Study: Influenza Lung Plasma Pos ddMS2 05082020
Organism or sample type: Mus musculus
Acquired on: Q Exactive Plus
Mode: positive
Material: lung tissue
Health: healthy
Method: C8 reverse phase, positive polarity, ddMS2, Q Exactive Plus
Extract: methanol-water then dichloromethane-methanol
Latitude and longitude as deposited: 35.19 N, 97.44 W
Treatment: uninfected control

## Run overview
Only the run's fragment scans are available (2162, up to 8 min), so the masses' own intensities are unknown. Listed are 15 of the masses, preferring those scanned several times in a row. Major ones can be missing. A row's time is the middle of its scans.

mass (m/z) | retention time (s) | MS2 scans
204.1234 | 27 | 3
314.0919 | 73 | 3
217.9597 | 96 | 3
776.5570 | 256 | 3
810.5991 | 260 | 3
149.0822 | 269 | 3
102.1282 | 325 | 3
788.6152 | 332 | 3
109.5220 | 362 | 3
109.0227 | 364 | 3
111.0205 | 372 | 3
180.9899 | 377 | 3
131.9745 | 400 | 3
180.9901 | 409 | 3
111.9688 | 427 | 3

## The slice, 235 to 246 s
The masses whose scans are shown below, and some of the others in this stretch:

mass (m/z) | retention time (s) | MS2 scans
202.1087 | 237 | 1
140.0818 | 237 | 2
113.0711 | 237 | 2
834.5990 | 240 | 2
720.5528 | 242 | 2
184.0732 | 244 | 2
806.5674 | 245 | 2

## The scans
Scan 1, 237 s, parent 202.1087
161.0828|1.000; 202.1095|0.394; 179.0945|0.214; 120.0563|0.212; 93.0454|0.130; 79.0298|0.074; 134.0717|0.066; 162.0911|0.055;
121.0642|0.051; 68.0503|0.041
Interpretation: Ion formula C10H12N5+; adduct and structure open. (p = 0.99).
Peaks: 68.0503 = C4H6N+; 79.0298 = C4H3N2+; 93.0454 = C5H5N2+; 120.0563 = C6H6N3+ loss of C4H6N2; 134.0717 = C7H8N3+ loss of C3H4N2; 161.0828 = C8H9N4+ loss of C2H3N; 202.1095 = precursor

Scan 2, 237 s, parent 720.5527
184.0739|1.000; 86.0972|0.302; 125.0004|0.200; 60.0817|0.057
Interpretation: [M+H]+ of PC 31:0, C39H78NO8P (rule-based lipid annotation). Only the total of carbons and double bonds is known.
Peaks: 60.0817 = C3H10N+; 86.0972 = C5H12N+; 125.0004 = C2H6O4P+; 184.0739 = C5H15NO4P+

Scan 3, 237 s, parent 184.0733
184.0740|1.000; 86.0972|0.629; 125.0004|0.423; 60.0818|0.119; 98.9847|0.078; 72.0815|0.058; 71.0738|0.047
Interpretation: Ion formula C5H15NO4P+; adduct and structure open. Possibly formed in the source. (p = 1.00).
Peaks: 60.0818 = C3H10N+; 72.0815 = C4H10N+; 86.0972 = C5H12N+ loss of H3PO4; 98.9847 = H4O4P+ loss of C5H11N; 125.0004 = C2H6O4P+ loss of C3H9N; 184.0740 = precursor

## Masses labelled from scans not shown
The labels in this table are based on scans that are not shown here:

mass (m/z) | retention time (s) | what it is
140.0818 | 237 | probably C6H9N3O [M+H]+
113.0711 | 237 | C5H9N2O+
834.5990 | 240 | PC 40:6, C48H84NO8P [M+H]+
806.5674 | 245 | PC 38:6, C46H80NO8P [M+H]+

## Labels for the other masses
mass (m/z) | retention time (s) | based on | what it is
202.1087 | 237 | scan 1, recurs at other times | C10H12N5+ (perhaps background, or a peak's tail)
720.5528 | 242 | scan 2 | PC 31:0, C39H78NO8P [M+H]+
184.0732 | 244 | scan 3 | C5H15NO4P+